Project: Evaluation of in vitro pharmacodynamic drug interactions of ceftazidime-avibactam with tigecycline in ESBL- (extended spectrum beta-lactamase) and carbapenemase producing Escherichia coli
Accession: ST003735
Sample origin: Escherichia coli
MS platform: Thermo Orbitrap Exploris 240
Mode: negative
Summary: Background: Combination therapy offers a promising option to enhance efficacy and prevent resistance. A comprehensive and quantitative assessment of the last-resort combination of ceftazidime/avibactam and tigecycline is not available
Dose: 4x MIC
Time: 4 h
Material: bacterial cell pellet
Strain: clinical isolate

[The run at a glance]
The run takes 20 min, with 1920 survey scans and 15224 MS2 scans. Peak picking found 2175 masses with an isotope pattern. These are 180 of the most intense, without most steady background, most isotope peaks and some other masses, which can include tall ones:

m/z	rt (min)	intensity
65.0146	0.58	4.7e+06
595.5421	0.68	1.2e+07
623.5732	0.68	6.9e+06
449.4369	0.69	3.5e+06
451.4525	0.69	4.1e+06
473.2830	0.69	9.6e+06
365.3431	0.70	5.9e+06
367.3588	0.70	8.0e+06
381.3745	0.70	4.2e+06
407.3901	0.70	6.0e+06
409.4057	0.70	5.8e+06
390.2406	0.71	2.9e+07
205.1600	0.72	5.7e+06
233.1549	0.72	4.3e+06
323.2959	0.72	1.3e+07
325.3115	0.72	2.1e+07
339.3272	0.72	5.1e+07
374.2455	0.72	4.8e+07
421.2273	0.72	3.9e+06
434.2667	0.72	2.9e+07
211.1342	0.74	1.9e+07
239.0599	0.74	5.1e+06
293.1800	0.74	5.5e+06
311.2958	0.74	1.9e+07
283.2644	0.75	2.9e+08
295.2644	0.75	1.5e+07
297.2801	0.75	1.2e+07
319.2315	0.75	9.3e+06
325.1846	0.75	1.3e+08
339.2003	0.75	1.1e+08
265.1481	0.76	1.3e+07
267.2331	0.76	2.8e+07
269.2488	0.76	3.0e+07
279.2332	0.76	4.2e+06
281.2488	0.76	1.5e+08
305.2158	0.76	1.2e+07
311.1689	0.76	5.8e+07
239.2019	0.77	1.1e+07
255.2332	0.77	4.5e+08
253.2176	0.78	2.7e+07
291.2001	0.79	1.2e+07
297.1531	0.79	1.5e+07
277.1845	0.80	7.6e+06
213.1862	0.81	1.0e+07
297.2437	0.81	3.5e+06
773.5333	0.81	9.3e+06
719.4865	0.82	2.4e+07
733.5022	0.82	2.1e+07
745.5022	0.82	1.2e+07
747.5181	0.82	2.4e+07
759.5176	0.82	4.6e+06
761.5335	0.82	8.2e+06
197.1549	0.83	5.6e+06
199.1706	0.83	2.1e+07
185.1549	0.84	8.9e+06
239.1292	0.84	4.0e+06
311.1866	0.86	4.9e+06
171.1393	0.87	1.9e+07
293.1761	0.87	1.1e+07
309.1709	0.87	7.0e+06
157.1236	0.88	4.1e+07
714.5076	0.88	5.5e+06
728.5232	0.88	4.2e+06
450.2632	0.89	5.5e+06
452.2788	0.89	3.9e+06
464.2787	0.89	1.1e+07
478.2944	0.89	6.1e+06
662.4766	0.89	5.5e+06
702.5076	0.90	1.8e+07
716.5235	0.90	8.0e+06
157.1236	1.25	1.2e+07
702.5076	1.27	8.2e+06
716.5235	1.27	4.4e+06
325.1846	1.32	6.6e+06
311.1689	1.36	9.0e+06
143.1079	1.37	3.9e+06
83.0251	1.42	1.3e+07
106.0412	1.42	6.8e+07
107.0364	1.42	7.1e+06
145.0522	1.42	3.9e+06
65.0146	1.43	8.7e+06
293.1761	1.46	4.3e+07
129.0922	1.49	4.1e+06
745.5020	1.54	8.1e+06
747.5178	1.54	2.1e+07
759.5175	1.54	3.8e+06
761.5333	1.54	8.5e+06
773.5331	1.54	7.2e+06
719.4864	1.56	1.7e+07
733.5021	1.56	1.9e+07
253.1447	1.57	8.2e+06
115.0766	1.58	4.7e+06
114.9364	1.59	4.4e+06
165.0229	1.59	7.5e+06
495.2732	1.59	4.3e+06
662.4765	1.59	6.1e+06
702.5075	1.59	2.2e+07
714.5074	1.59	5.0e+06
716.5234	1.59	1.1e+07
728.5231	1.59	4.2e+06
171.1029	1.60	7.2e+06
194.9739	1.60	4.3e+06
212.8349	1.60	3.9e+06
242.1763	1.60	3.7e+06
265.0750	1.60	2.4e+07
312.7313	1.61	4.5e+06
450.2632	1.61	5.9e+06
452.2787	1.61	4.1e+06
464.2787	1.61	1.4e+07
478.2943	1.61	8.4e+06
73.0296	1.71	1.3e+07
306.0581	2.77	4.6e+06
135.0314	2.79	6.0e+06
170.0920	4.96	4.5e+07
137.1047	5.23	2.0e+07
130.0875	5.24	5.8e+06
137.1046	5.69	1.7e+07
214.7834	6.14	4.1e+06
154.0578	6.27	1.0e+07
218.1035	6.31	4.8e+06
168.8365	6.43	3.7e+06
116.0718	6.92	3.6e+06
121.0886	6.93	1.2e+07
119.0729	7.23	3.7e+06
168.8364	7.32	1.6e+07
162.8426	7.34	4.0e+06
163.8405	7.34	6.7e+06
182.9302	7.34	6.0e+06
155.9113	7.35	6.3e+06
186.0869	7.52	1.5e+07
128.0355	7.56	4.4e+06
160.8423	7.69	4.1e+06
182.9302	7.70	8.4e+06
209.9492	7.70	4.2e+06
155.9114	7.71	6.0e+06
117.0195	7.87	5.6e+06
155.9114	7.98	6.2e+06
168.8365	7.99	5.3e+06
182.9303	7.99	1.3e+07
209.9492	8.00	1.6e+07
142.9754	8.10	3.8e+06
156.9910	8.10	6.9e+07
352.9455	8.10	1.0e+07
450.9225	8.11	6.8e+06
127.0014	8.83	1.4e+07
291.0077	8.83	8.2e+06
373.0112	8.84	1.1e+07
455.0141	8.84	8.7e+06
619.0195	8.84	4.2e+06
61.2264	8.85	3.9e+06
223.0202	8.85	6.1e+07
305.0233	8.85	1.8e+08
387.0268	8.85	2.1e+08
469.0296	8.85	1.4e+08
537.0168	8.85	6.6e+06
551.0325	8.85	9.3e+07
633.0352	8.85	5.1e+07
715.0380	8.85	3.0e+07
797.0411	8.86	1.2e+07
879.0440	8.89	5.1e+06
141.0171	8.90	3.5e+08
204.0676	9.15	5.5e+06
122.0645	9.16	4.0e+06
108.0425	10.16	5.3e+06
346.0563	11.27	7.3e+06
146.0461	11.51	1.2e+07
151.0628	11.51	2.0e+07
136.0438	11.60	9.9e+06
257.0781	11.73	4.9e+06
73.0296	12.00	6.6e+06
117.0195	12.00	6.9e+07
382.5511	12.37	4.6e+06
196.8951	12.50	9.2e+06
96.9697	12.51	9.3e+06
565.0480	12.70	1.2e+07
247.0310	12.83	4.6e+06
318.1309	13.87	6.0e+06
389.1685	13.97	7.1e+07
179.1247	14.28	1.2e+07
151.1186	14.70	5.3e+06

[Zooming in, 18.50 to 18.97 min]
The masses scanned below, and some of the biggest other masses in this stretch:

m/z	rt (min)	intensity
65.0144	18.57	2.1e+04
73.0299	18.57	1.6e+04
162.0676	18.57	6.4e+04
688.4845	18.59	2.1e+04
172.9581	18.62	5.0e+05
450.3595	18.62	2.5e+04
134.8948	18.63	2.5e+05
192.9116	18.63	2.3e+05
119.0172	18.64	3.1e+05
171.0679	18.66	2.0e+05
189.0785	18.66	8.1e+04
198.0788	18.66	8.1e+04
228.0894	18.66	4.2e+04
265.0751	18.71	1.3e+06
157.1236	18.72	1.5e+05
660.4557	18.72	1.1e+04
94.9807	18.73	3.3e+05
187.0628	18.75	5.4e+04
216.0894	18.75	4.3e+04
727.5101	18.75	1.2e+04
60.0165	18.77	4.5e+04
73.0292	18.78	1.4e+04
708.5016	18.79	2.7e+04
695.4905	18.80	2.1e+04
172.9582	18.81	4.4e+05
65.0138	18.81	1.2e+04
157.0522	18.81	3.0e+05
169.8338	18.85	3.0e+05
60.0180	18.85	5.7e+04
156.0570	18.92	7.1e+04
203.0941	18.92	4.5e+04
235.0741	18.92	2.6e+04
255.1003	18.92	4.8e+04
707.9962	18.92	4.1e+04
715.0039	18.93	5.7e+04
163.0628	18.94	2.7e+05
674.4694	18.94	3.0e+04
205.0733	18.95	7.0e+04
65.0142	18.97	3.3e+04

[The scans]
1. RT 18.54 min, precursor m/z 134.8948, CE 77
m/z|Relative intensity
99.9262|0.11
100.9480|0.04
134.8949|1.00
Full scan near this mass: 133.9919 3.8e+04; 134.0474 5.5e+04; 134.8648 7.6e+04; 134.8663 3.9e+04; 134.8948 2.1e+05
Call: Likely inorganic or metal-containing ion. A better scan would help confirm this.

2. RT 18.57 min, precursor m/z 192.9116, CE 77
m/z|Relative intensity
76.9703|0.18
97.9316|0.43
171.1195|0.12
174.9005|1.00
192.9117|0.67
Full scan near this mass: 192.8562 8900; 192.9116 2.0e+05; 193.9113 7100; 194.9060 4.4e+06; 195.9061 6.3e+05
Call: Likely inorganic or metal-containing ion. A better scan would help confirm this.

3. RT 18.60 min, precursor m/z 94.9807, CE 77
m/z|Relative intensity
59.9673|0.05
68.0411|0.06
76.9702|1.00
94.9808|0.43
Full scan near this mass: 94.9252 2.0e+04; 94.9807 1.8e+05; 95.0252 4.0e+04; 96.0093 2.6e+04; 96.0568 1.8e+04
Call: CH3O3S-; most likely CH4O3S as [M-H]-. No structure assigned. A better scan would help confirm this.
Peak assignments:
76.9702 CHO2S-
94.9808 CH3O3S- (precursor)
Candidates for CH4O3S [M-H]-, with the chance of each:
0.29 Methanesulfonic acid, CS(=O)(=O)O
0.05 C=S(=O)(O)O
0.03 hydroxymethanesulfinic acid, O=S(O)CO
0.63 other

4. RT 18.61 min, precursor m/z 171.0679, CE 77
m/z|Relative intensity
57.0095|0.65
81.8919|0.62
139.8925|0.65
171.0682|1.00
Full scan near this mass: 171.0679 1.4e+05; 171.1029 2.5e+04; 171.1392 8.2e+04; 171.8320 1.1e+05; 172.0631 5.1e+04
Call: Ion formula probably C9H7N4-. A better scan would help confirm this.

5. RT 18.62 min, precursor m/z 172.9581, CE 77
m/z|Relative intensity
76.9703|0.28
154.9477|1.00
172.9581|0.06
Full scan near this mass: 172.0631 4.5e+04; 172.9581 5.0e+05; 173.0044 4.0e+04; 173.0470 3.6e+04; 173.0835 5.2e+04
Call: Ion formula probably C2H5O5S2-. A better scan would help confirm this.
Peak assignments:
76.9703 CHO2S-
154.9477 C2H3O4S2-
172.9581 C2H5O5S2- (precursor)

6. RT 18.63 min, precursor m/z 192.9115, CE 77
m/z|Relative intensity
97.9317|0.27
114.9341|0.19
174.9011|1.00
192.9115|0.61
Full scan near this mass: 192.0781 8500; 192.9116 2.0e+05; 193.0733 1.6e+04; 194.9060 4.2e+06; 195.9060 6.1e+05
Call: Likely inorganic or metal-containing ion. A better scan would help confirm this.

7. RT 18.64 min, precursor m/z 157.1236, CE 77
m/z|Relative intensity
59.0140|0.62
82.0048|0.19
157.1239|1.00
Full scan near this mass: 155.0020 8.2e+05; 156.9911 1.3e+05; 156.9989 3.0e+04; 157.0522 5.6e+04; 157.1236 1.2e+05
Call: C9H17O2-; most likely C9H18O2 as [M-H]-. No structure assigned. A better scan would help confirm this. The spectrum may be mixed.
Peak assignments:
59.0140 C2H3O2-
157.1239 C9H17O2- (precursor)
Candidates for C9H18O2 [M-H]-, with the chance of each:
0.26 Heptyl acetate, CCCCCCCOC(C)=O
0.74 other

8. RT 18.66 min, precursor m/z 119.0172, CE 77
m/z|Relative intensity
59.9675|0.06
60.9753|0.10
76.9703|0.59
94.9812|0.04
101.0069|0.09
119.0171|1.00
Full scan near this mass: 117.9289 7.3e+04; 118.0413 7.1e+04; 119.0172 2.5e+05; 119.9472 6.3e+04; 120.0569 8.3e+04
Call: Ion formula probably C4H7O2S-. Likely class: Sulfonyls.
Peak assignments:
60.9753 CHOS-
76.9703 CHO2S-
101.0069 C4H5OS-
119.0171 C4H7O2S- (precursor)

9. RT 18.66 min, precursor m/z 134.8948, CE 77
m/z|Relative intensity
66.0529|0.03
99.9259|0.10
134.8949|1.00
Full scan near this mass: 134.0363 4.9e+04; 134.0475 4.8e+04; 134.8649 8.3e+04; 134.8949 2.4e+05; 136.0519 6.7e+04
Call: Likely inorganic or metal-containing ion. A better scan would help confirm this.

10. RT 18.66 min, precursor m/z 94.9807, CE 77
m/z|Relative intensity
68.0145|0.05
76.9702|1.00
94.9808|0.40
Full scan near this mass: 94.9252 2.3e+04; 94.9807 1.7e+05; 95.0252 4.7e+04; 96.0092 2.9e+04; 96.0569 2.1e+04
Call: CH3O3S-; most likely CH4O3S as [M-H]-. No structure assigned. A better scan would help confirm this.
Peak assignments:
76.9702 CHO2S-
94.9808 CH3O3S- (precursor)
Candidates for CH4O3S [M-H]-, with the chance of each:
0.29 Methanesulfonic acid, CS(=O)(=O)O
0.05 C=S(=O)(O)O
0.03 hydroxymethanesulfinic acid, O=S(O)CO
0.63 other

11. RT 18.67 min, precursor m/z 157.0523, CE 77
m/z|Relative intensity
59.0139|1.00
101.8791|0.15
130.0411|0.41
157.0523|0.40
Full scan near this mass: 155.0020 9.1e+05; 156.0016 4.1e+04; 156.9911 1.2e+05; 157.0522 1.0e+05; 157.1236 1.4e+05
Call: Ion formula C8H5N4-; adduct and structure open. A better scan would help confirm this. The spectrum may be mixed.

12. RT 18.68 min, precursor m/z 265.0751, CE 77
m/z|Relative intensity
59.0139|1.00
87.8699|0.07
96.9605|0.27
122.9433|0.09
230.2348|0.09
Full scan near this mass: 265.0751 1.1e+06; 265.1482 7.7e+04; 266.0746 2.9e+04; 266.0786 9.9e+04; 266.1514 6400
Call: Ion formula probably C10H17O6S-.
Peak assignments:
59.0139 C2H3O2-
96.9605 HO4S-

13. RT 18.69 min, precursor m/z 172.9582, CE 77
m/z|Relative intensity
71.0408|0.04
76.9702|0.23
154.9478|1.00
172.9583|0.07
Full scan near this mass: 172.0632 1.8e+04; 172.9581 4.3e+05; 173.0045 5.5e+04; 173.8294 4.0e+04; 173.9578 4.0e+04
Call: Ion formula probably C2H5O5S2-. A better scan would help confirm this.
Peak assignments:
76.9702 CHO2S-
154.9478 C2H3O4S2-
172.9583 C2H5O5S2- (precursor)

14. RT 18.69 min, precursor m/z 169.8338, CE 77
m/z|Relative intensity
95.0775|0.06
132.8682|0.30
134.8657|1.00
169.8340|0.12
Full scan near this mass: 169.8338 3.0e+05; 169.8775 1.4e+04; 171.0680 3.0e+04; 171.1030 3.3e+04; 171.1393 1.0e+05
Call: Likely inorganic or metal-containing ion. A better scan would help confirm this.

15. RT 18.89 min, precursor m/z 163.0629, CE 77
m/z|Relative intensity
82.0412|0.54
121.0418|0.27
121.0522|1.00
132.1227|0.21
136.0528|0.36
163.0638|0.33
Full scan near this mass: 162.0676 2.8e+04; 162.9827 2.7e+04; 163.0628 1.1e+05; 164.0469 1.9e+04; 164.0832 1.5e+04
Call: C7H7N4O-; most likely C7H8N4O as [M-H]-. No structure assigned.
Peak assignments:
82.0412 C3H4N3-
121.0418 C6H5N2O-
121.0522 C5H5N4-
163.0638 C7H7N4O- (precursor)
Candidates for C7H8N4O [M-H]-, with the chance of each:
0.05 2,5-dimethyl-1H-[1,2,4]triazolo[1,5-a]pyrimidin-7-one, Cc1cc(=O)n2[nH]c(C)nc2n1
0.04 N-[1-(cyanomethyl)pyrazol-3-yl]acetamide, CC(=O)Nc1ccn(CC#N)n1
0.03 5-(5-methyl-1,2-oxazol-4-yl)-1H-imidazol-2-amine, Cc1oncc1-c1cnc(N)[nH]1
0.88 other

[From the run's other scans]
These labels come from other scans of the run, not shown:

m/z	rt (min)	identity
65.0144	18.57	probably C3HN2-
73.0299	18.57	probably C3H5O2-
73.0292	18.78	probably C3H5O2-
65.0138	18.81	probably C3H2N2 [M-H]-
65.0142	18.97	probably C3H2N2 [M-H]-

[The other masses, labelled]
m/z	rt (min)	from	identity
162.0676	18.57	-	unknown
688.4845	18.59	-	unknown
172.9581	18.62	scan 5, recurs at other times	tentatively C2H5O5S2- (perhaps background, or a peak's tail)
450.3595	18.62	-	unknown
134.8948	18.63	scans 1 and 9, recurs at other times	probably an inorganic or metal-containing ion (perhaps background, or a peak's tail)
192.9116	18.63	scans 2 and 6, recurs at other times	probably an inorganic or metal-containing ion (perhaps background, or a peak's tail)
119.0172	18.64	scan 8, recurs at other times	tentatively C4H7O2S- (perhaps background, or a peak's tail)
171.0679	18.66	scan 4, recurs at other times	tentatively C9H7N4- (perhaps background, or a peak's tail)
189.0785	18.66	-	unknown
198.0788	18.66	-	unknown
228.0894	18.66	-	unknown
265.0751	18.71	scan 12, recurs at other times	tentatively C10H17O6S- (perhaps background, or a peak's tail)
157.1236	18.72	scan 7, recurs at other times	probably C9H18O2 [M-H]- (the spectrum may be mixed) (perhaps background, or a peak's tail)
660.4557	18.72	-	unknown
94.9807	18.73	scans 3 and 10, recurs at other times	probably CH4O3S [M-H]- (perhaps background, or a peak's tail)
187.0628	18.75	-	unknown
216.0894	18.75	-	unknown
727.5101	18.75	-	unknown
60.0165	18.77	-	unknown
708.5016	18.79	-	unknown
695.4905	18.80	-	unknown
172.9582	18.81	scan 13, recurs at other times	tentatively C2H5O5S2- (perhaps background, or a peak's tail)
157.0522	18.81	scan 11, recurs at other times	probably C8H5N4- (the spectrum may be mixed) (perhaps background, or a peak's tail)
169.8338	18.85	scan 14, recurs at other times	probably an inorganic or metal-containing ion (perhaps background, or a peak's tail)
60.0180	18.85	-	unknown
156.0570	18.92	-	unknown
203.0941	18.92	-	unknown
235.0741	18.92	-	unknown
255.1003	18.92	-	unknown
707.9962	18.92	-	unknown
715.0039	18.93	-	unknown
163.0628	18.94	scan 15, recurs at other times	probably C7H8N4O [M-H]- (perhaps background, or a peak's tail)
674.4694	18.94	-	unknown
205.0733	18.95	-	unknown